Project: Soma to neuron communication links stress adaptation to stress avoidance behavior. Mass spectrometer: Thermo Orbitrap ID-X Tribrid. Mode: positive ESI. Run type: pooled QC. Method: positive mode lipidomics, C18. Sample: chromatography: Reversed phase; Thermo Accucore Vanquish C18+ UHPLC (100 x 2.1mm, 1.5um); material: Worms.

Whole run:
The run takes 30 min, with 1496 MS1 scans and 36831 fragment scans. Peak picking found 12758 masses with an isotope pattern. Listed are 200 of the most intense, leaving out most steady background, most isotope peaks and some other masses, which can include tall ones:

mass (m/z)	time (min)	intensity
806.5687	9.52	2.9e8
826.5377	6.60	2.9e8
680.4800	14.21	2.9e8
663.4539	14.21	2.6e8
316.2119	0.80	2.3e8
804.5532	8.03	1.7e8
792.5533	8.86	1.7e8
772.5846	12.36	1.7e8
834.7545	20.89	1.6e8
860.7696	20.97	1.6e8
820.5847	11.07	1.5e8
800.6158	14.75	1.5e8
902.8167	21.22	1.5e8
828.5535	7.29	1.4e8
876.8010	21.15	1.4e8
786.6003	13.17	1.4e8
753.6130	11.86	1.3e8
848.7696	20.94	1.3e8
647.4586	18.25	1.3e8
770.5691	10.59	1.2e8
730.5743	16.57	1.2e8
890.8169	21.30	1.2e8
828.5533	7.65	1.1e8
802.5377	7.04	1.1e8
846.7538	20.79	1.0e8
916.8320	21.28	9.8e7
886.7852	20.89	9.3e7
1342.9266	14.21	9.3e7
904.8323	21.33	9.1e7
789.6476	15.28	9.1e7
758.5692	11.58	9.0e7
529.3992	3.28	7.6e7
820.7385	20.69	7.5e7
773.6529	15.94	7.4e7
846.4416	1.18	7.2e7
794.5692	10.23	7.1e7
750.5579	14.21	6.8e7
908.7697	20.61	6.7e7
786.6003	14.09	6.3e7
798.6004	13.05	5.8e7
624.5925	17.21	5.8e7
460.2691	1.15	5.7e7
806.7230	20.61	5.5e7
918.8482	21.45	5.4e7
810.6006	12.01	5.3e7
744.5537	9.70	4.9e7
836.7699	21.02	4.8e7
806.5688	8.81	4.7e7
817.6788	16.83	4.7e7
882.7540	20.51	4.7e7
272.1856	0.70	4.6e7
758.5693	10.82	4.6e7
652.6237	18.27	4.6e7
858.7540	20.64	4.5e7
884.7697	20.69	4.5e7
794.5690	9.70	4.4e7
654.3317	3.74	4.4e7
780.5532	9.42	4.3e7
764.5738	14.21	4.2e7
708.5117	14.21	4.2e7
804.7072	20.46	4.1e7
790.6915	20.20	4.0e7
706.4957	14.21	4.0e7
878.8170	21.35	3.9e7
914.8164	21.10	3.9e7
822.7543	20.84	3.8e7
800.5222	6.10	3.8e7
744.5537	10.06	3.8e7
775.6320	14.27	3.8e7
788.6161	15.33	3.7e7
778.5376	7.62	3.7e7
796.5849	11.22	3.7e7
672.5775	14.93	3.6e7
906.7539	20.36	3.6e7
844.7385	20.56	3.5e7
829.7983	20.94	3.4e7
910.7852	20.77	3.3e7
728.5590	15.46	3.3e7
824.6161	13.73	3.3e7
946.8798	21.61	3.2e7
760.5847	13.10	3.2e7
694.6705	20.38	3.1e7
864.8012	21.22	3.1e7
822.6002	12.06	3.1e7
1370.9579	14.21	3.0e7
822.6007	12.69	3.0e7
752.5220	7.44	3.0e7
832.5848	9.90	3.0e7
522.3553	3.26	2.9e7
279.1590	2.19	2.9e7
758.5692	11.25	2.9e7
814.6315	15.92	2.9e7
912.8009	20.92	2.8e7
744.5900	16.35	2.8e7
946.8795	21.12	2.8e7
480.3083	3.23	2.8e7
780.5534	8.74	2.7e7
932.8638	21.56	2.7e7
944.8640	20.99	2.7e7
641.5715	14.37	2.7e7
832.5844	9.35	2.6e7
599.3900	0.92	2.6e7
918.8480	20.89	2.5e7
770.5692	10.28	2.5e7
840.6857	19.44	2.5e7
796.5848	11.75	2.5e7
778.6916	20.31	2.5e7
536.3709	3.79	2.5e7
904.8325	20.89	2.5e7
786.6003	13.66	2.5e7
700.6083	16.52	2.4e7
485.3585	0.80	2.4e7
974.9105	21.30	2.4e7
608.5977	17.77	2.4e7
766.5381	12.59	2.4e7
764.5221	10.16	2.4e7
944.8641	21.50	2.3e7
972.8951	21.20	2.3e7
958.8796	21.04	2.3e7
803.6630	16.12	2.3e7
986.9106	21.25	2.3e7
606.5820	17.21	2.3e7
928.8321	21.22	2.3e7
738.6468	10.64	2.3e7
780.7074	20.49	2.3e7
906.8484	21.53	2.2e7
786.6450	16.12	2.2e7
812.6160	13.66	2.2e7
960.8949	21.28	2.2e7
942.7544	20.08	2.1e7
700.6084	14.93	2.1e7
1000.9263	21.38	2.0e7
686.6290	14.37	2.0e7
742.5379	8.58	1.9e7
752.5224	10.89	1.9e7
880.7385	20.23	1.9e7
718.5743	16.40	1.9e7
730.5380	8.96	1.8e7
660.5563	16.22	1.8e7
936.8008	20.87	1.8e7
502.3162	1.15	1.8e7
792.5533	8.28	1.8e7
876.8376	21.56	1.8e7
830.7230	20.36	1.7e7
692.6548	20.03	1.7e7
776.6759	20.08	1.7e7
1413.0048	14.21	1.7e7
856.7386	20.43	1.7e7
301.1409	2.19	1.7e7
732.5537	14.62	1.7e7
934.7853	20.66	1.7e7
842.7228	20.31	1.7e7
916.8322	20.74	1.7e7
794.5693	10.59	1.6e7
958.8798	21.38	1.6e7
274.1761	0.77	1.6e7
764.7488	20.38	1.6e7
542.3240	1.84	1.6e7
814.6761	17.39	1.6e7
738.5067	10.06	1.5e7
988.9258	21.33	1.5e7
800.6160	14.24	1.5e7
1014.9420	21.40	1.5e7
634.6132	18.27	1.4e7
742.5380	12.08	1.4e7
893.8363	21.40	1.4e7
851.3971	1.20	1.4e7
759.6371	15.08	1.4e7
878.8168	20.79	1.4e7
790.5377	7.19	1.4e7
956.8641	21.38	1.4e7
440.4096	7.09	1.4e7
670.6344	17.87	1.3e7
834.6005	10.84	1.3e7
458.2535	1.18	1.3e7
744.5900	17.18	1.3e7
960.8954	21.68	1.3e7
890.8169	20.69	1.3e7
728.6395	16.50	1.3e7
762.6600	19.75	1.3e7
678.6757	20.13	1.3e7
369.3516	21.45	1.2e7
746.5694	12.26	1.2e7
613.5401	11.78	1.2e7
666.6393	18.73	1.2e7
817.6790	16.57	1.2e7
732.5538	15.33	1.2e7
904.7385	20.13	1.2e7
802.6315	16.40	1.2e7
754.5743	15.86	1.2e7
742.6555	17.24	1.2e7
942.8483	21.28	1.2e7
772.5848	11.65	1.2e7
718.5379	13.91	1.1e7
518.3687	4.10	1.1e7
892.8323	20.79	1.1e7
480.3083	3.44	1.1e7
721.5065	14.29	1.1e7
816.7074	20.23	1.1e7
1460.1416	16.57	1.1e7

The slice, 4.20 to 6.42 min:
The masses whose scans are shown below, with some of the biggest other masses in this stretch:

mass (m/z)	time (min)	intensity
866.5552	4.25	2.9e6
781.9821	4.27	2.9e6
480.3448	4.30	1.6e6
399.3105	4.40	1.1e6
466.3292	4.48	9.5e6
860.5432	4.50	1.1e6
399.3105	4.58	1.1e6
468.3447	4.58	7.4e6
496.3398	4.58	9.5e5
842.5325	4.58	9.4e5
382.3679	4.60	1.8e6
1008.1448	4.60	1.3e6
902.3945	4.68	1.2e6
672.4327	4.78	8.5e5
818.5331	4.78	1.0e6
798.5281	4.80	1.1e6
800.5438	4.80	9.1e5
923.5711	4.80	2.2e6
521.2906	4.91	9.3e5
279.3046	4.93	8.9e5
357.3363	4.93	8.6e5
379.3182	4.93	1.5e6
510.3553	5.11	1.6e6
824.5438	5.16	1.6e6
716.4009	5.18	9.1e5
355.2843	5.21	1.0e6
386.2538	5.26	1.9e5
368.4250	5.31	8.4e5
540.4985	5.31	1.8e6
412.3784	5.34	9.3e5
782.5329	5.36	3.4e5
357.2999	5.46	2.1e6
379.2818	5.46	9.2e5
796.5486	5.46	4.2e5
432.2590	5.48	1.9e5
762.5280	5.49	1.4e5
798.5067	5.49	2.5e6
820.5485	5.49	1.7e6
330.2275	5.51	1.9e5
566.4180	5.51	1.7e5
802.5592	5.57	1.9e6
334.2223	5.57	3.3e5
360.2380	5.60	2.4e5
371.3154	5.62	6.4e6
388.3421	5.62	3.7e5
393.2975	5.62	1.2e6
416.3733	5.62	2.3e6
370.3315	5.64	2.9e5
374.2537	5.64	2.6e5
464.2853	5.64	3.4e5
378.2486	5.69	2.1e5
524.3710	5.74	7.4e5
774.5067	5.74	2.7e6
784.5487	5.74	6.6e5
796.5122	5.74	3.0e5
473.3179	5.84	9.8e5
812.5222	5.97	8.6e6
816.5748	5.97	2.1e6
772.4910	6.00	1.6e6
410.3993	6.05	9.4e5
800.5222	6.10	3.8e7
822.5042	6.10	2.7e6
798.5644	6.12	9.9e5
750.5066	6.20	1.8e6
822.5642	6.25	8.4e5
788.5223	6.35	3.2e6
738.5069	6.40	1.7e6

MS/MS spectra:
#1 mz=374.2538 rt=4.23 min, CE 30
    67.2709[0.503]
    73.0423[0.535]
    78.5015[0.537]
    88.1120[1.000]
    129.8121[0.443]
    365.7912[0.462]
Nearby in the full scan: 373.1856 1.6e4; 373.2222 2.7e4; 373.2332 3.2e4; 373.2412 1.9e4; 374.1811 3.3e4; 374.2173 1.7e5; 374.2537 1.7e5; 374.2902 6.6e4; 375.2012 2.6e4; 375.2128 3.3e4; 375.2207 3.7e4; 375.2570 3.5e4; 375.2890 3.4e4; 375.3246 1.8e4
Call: Tentative composition C19H36NO6+. A better scan would help confirm this. Some main peaks are unassigned, so the spectrum may be mixed. The spectrum may be mixed.

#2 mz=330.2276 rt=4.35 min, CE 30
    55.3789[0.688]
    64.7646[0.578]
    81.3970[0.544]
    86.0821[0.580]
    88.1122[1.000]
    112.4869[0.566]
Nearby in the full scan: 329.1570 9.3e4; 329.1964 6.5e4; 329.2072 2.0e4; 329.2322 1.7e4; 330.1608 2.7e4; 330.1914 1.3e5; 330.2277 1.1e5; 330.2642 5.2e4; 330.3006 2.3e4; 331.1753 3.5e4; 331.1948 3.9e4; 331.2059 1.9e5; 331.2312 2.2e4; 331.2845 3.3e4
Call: Tentative composition C17H32NO5+. A better scan would help confirm this. Some main peaks are unassigned, so the spectrum may be mixed. The spectrum may be mixed.

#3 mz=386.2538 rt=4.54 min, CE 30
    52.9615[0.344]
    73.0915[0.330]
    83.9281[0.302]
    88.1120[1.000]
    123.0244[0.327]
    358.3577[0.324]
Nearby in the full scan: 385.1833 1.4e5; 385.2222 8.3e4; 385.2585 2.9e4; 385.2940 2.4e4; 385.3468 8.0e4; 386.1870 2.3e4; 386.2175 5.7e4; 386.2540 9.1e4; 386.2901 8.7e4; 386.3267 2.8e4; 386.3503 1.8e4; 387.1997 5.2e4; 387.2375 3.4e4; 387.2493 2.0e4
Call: Tentative composition C20H36NO6+. A better scan would help confirm this. Some main peaks are unassigned, so the spectrum may be mixed. The spectrum may be mixed.

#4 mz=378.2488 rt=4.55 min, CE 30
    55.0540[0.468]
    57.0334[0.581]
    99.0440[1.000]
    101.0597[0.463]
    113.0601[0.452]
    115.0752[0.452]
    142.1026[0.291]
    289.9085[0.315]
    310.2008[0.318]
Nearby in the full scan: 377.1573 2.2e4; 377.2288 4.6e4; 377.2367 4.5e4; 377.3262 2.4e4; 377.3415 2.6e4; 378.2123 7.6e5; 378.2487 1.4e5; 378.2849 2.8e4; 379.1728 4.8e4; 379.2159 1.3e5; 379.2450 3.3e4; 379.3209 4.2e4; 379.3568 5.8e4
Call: Tentative composition C18H36NO7+. A better scan would help confirm this. The spectrum may be mixed.
Fragment ions:
- 55.0540 = C4H7+
- 57.0334 = C3H5O+
- 99.0440 = C5H7O2+
- 101.0597 = C5H9O2+
- 113.0601 = C6H9O2+
- 115.0752 = C6H11O2+
- 310.2008 = C17H28NO4+

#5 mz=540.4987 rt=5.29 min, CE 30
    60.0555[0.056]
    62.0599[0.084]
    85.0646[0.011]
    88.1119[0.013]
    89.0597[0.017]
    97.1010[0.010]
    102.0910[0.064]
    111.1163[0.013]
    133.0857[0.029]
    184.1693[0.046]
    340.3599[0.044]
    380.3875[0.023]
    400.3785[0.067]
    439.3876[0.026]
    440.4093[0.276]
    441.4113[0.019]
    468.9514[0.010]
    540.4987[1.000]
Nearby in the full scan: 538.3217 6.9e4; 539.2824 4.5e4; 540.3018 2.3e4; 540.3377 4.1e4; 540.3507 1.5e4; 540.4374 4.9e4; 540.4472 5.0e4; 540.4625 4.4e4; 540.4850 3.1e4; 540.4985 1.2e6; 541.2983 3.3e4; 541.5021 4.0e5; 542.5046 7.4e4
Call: Tentative composition C33H66NO4+.
Fragment ions:
- 62.0599 = C2H8NO+
- 88.1119 = C5H14N+
- 102.0910 = C5H12NO+
- 111.1163 = C8H15+
- 184.1693 = C11H22NO+
- 380.3875 = C25H50NO+
- 400.3785 = C24H50NO3+
- 440.4093 = C27H54NO3+
- 540.4987 = C33H66NO4+ (precursor)

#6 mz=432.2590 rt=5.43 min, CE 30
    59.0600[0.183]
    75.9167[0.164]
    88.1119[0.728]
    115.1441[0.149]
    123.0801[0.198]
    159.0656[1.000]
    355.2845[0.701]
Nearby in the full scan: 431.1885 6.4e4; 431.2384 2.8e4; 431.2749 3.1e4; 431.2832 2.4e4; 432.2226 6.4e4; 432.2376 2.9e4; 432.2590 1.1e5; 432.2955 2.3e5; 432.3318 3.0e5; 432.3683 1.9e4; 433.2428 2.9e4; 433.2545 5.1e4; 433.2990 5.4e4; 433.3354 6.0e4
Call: Small ions: 123.0801 C8H11O+, 88.1119 C5H14N+, 59.0600 C2H7N2+. The spectrum may be mixed.

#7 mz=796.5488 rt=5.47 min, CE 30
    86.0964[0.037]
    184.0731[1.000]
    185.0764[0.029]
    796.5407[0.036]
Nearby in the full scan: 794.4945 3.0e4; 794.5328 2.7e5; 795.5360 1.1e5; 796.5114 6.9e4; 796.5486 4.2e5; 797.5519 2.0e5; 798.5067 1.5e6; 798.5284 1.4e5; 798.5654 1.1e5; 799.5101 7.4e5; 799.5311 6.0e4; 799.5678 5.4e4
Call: C44H79NO9P+; most likely C44H78NO9P as [M+H]+. No structure assigned. Class: Glycerophospholipids.
Fragment ions:
- 184.0731 = C5H15NO4P+
- 796.5407 = C44H79NO9P+ (precursor)

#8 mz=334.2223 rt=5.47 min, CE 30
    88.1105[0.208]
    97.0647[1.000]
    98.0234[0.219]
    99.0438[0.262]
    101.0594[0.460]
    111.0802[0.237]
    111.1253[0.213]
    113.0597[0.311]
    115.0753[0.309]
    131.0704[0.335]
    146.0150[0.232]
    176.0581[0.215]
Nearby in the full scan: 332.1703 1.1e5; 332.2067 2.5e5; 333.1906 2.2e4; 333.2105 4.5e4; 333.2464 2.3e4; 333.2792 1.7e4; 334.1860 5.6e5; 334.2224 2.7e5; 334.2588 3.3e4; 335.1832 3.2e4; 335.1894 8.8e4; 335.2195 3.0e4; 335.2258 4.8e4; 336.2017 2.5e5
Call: Composition C16H32NO6+; not identified further.
Fragment ions:
- 97.0647 = C6H9O+
- 99.0438 = C5H7O2+
- 101.0594 = C5H9O2+
- 111.0802 = C7H11O+
- 113.0597 = C6H9O2+
- 115.0753 = C6H11O2+
- 131.0704 = C6H11O3+

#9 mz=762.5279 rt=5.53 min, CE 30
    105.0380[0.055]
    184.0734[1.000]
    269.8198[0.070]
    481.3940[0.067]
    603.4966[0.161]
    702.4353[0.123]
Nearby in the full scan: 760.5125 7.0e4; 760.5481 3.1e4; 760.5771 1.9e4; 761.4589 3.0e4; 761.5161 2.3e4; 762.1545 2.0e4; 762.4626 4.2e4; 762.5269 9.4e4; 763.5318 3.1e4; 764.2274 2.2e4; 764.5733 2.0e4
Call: Composition C40H77NO10P+; not identified further.
Fragment ions:
- 184.0734 = C5H15NO4P+
- 603.4966 = C38H67O5+

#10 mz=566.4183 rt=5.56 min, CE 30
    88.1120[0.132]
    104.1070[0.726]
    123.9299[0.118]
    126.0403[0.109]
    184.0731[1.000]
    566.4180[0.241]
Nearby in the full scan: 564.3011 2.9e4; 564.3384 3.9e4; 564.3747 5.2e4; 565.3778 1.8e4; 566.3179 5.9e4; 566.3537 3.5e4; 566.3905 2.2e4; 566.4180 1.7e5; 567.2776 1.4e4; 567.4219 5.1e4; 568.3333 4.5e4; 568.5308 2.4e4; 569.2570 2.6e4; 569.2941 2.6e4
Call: lysophosphatidylcholine; LPC 21:0; C29H60NO7P; [M+H]+.
Fragment ions:
- 88.1120 = C5H14N+
- 104.1070 = C5H14NO+
- 184.0731 = C5H15NO4P+
- 566.4180 = C29H61NO7P+ (precursor)

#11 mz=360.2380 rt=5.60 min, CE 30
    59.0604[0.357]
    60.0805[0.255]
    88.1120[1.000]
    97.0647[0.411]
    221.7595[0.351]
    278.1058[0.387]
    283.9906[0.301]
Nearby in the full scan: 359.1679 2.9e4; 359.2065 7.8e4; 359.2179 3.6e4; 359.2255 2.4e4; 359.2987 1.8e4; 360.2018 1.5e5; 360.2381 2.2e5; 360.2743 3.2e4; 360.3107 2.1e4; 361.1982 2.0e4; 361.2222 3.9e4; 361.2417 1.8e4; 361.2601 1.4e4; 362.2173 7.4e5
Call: Composition C18H34NO6+; not identified further. This ion alone may not settle the call.
Fragment ions:
- 60.0805 = C3H10N+
- 88.1120 = C5H14N+
- 97.0647 = C6H9O+

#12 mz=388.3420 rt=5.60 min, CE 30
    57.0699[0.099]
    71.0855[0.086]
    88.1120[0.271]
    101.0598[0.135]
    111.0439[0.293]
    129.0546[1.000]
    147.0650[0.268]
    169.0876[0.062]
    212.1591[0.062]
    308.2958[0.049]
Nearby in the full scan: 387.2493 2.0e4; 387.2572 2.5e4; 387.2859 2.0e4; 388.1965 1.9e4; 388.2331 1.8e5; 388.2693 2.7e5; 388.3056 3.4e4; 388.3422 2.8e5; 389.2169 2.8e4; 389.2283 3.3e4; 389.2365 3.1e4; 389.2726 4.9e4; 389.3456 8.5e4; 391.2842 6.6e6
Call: Composition C22H46NO4+; not identified further. Class: Fatty Acyls.
Fragment ions:
- 57.0699 = C4H9+
- 71.0855 = C5H11+
- 101.0598 = C5H9O2+
- 111.0439 = C6H7O2+
- 129.0546 = C6H9O3+
- 147.0650 = C6H11O4+

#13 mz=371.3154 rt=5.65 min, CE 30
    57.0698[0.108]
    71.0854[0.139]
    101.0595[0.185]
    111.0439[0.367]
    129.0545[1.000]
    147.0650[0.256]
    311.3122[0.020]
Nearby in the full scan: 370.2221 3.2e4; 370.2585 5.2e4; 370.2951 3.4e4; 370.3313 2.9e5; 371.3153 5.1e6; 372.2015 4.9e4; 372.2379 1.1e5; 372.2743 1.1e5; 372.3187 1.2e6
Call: Elutes with scan 12, and together they fit one molecule, C22H42O4, as [M+NH4]+ there and [M+H]+ here. Putatively Di(2-ethylhexyl) adipate (C22H42O4, [M+H]+): CCCCC(CC)COC(=O)CCCCC(=O)OCC(CC)CCCC. (Lipids and lipid-like molecules / Fatty Acyls).
Fragment ions:
- 57.0698 = C4H9+ (*CCCC)
- 71.0854 = C5H11+
- 101.0595 = C5H9O2+
- 111.0439 = C6H7O2+
- 129.0545 = C6H9O3+
- 147.0650 = C6H11O4+

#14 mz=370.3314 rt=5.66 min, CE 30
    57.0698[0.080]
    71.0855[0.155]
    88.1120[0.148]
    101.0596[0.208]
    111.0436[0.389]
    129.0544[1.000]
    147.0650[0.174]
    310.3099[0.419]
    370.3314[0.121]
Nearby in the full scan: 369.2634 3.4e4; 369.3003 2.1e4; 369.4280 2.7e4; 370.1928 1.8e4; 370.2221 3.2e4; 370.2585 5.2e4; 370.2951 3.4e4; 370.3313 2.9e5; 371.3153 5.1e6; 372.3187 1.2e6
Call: Composition C22H44NO3+; not identified further. Class: Fatty Acyls.
Fragment ions:
- 57.0698 = C4H9+
- 71.0855 = C5H11+
- 88.1120 = C5H14N+
- 101.0596 = C5H9O2+
- 111.0436 = C6H7O2+
- 129.0544 = C6H9O3+
- 310.3099 = C20H40NO+ (C2H4O2 lost)
- 370.3314 = C22H44NO3+ (precursor)

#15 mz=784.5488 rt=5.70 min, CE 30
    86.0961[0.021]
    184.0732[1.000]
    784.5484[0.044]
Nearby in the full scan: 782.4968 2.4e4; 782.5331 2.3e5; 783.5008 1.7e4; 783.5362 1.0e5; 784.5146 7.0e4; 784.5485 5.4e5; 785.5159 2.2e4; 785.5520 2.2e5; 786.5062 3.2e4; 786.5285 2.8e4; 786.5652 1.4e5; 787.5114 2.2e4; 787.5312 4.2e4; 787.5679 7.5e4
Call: Tentative composition C43H79NO9P+.
Fragment ions:
- 184.0732 = C5H15NO4P+
- 784.5484 = C43H79NO9P+ (precursor)

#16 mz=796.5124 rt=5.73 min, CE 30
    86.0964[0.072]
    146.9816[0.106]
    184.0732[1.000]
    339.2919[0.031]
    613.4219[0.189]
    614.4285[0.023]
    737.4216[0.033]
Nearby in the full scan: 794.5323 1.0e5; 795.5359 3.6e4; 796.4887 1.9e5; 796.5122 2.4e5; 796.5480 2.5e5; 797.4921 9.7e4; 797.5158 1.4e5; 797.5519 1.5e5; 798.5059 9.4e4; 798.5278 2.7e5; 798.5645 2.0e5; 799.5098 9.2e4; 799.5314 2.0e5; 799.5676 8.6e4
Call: C43H75NO10P+; most likely C43H74NO10P as [M+H]+. No structure assigned. Class: Glycerophospholipids.
Fragment ions:
- 86.0964 = C5H12N+
- 184.0732 = C5H15NO4P+
- 613.4219 = C34H62O7P+

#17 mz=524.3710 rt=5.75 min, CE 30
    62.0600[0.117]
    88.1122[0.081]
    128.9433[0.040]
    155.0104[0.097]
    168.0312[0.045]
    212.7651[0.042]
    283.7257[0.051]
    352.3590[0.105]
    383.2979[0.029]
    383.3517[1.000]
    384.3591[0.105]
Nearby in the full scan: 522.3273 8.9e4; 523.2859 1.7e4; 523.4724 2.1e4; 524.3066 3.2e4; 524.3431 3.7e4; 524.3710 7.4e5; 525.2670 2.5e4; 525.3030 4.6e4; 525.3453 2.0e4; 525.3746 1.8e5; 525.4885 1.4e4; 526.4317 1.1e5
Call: Lipid: LPE 21:0 (C26H54NO7P, [M+H]+).
Fragment ions:
- 62.0600 = C2H8NO+
- 88.1122 = C5H14N+
- 155.0104 = C3H8O5P+
- 383.3517 = C24H47O3+

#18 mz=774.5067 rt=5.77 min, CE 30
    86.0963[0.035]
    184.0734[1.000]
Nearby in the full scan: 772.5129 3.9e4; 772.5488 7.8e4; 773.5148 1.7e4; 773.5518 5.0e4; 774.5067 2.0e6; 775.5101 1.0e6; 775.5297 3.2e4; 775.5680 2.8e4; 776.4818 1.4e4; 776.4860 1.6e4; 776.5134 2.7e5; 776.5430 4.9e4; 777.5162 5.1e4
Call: C44H73NO8P+; most likely C44H72NO8P as [M+H]+. No structure assigned. Class: Glycerophospholipids.
Fragment ions:
- 184.0734 = C5H15NO4P+

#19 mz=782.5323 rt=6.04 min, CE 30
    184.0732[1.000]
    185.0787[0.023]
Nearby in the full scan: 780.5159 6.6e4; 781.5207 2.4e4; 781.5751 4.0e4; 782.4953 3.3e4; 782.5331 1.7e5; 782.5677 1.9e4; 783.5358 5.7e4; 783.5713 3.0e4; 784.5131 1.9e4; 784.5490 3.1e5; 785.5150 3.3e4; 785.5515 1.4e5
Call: Tentative composition C43H77NO9P+.
Fragment ions:
- 184.0732 = C5H15NO4P+

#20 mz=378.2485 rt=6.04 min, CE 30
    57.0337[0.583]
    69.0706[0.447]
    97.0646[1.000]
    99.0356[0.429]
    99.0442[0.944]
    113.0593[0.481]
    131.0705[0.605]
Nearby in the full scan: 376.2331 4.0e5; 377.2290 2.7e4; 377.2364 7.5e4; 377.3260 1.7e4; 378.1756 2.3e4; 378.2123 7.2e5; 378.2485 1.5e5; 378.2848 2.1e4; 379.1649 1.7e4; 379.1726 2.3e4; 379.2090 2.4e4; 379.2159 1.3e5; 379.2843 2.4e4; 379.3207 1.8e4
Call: Tentative composition C18H36NO7+. The spectrum may be mixed.
Fragment ions:
- 57.0337 = C3H5O+
- 69.0706 = C5H9+
- 97.0646 = C6H9O+
- 99.0442 = C5H7O2+
- 113.0593 = C6H9O2+
- 131.0705 = C6H11O3+

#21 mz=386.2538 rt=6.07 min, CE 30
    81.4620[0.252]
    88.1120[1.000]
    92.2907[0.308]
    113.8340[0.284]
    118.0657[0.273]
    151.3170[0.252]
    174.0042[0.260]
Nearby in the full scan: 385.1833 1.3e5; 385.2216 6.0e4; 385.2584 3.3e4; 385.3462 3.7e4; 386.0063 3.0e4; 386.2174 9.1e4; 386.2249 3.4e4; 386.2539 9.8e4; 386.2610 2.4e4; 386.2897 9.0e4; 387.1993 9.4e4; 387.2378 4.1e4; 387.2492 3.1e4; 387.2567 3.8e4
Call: Tentative composition C20H36NO6+. A better scan would help confirm this. The spectrum may be mixed.

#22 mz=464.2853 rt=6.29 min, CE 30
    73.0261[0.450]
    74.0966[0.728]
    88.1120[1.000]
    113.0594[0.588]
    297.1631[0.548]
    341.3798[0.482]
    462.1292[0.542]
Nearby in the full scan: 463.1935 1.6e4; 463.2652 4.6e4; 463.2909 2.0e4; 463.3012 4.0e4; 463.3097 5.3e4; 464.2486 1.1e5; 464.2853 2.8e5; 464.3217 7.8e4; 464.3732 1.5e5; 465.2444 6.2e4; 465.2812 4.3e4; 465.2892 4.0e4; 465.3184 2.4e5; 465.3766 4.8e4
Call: Tentative composition C22H42NO9+. This ion alone may not settle the call. The spectrum may be mixed.
Fragment ions:
- 74.0966 = C4H12N+
- 88.1120 = C5H14N+
- 113.0594 = C6H9O2+

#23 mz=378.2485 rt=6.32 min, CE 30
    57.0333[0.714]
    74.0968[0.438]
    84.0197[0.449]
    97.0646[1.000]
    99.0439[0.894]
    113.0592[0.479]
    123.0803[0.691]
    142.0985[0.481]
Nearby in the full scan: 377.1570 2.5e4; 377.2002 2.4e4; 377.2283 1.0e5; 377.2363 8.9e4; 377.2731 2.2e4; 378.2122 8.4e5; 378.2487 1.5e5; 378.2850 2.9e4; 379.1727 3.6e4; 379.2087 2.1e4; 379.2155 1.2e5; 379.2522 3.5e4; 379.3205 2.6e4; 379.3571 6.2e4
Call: Tentative composition C18H36NO7+. The spectrum may be mixed.
Fragment ions:
- 57.0333 = C3H5O+
- 97.0646 = C6H9O+
- 99.0439 = C5H7O2+
- 113.0592 = C6H9O2+
- 123.0803 = C8H11O+

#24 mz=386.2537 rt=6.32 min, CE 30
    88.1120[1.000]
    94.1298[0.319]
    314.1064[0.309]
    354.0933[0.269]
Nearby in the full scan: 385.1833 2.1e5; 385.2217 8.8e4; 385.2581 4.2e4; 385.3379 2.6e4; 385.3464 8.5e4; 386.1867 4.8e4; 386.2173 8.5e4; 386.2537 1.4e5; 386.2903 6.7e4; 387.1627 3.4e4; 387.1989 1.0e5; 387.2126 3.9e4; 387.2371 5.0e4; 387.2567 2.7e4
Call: Tentative composition C20H36NO6+. The spectrum may be mixed.
Fragment ions:
- 88.1120 = C5H14N+

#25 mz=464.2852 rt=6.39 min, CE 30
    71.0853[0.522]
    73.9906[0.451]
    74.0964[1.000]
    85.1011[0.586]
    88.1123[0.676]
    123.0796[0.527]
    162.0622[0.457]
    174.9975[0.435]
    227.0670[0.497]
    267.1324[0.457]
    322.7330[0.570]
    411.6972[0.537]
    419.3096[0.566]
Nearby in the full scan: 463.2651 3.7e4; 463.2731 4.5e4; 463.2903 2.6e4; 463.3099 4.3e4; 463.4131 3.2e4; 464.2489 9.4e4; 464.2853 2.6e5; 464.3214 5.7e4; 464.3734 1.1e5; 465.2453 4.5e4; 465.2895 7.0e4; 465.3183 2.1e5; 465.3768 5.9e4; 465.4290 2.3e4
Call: Tentative composition C22H42NO9+. This ion alone may not settle the call. The spectrum may be mixed.

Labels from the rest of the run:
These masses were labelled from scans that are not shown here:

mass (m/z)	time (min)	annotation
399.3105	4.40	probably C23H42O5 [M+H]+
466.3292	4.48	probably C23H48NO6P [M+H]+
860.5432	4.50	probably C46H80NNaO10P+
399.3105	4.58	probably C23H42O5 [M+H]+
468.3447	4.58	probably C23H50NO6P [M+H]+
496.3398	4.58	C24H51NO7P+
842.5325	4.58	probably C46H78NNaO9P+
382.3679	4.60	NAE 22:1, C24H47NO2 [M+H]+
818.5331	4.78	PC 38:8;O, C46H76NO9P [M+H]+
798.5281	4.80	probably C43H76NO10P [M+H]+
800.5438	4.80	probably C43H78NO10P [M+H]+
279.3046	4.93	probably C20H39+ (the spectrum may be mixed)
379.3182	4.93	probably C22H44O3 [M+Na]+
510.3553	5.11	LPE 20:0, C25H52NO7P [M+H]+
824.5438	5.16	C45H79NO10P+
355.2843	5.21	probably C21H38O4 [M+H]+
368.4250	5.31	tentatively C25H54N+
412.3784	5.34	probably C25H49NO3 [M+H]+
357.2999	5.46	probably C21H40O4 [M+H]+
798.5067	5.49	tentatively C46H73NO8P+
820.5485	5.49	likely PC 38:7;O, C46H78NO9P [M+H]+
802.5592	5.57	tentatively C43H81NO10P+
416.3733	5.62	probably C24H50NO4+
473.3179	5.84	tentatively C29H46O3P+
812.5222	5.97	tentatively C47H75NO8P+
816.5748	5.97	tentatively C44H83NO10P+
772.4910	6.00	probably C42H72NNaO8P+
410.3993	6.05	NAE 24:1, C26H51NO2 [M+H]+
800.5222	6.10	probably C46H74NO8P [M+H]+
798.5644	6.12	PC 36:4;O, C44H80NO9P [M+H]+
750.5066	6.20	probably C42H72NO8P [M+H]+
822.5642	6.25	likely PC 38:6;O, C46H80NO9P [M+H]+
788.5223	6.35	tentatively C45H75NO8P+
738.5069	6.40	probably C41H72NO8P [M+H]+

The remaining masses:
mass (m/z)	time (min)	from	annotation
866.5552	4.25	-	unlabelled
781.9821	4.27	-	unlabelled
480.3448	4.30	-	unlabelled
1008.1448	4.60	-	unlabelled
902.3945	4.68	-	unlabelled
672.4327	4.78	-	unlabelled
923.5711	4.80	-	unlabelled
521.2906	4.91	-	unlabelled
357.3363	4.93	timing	probably [M+H]+ of the molecule that gives 379.3182 (C22H44O3)
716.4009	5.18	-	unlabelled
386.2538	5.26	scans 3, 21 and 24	tentatively C20H36NO6+ (the spectrum may be mixed)
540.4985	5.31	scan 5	tentatively C33H66NO4+
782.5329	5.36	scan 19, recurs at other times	tentatively C43H77NO9P+ (perhaps background, or a peak's tail)
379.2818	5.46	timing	probably [M+Na]+ of the molecule that gives 357.2999 (C21H40O4)
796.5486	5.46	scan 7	probably C44H78NO9P [M+H]+
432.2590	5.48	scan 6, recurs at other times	unlabelled (perhaps background, or a peak's tail)
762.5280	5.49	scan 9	C40H77NO10P+
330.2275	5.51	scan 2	tentatively C17H32NO5+ (the spectrum may be mixed)
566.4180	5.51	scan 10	LPC 21:0, C29H60NO7P [M+H]+
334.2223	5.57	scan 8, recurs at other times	C16H32NO6+ (perhaps background, or a peak's tail)
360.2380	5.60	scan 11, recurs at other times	probably C18H34NO6+ (perhaps background, or a peak's tail)
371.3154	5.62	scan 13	putatively Di(2-ethylhexyl) adipate, C22H42O4 [M+H]+, usually a lab contaminant
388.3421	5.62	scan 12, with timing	probably [M+NH4]+ of the molecule that gives 371.3154 (putatively Di(2-ethylhexyl) adipate), usually a lab contaminant
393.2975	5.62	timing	probably [M+Na]+ of the molecule that gives 371.3154 (putatively Di(2-ethylhexyl) adipate), usually a lab contaminant
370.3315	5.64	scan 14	C22H44NO3+
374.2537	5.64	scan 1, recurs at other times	tentatively C19H36NO6+ (the spectrum may be mixed) (perhaps background, or a peak's tail)
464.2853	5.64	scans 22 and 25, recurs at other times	tentatively C22H42NO9+ (the spectrum may be mixed) (perhaps background, or a peak's tail)
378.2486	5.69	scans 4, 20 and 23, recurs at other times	tentatively C18H36NO7+ (the spectrum may be mixed) (perhaps background, or a peak's tail)
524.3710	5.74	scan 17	LPE 21:0, C26H54NO7P [M+H]+
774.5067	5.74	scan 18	probably C44H72NO8P [M+H]+
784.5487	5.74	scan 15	tentatively C43H79NO9P+
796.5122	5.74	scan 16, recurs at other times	probably C43H74NO10P [M+H]+ (perhaps background, or a peak's tail)
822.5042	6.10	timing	probably [M+Na]+ of the molecule that gives 800.5222 (C46H74NO8P)

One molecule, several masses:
- At 4.93 min, 2 masses probably come from one molecule, C22H44O3: 379.3182 [M+Na]+ and 357.3363 [M+H]+.
- At 5.46 min, 2 masses probably come from one molecule, C21H40O4: 357.2999 [M+H]+ and 379.2818 [M+Na]+.
- At 5.62 min, 3 masses probably come from one molecule, putatively Di(2-ethylhexyl) adipate (C22H42O4), usually a lab contaminant: 371.3154 [M+H]+, 393.2975 [M+Na]+ and 388.3421 [M+NH4]+.
- At 6.10 min, 2 masses probably come from one molecule, C46H74NO8P: 800.5222 [M+H]+ and 822.5042 [M+Na]+.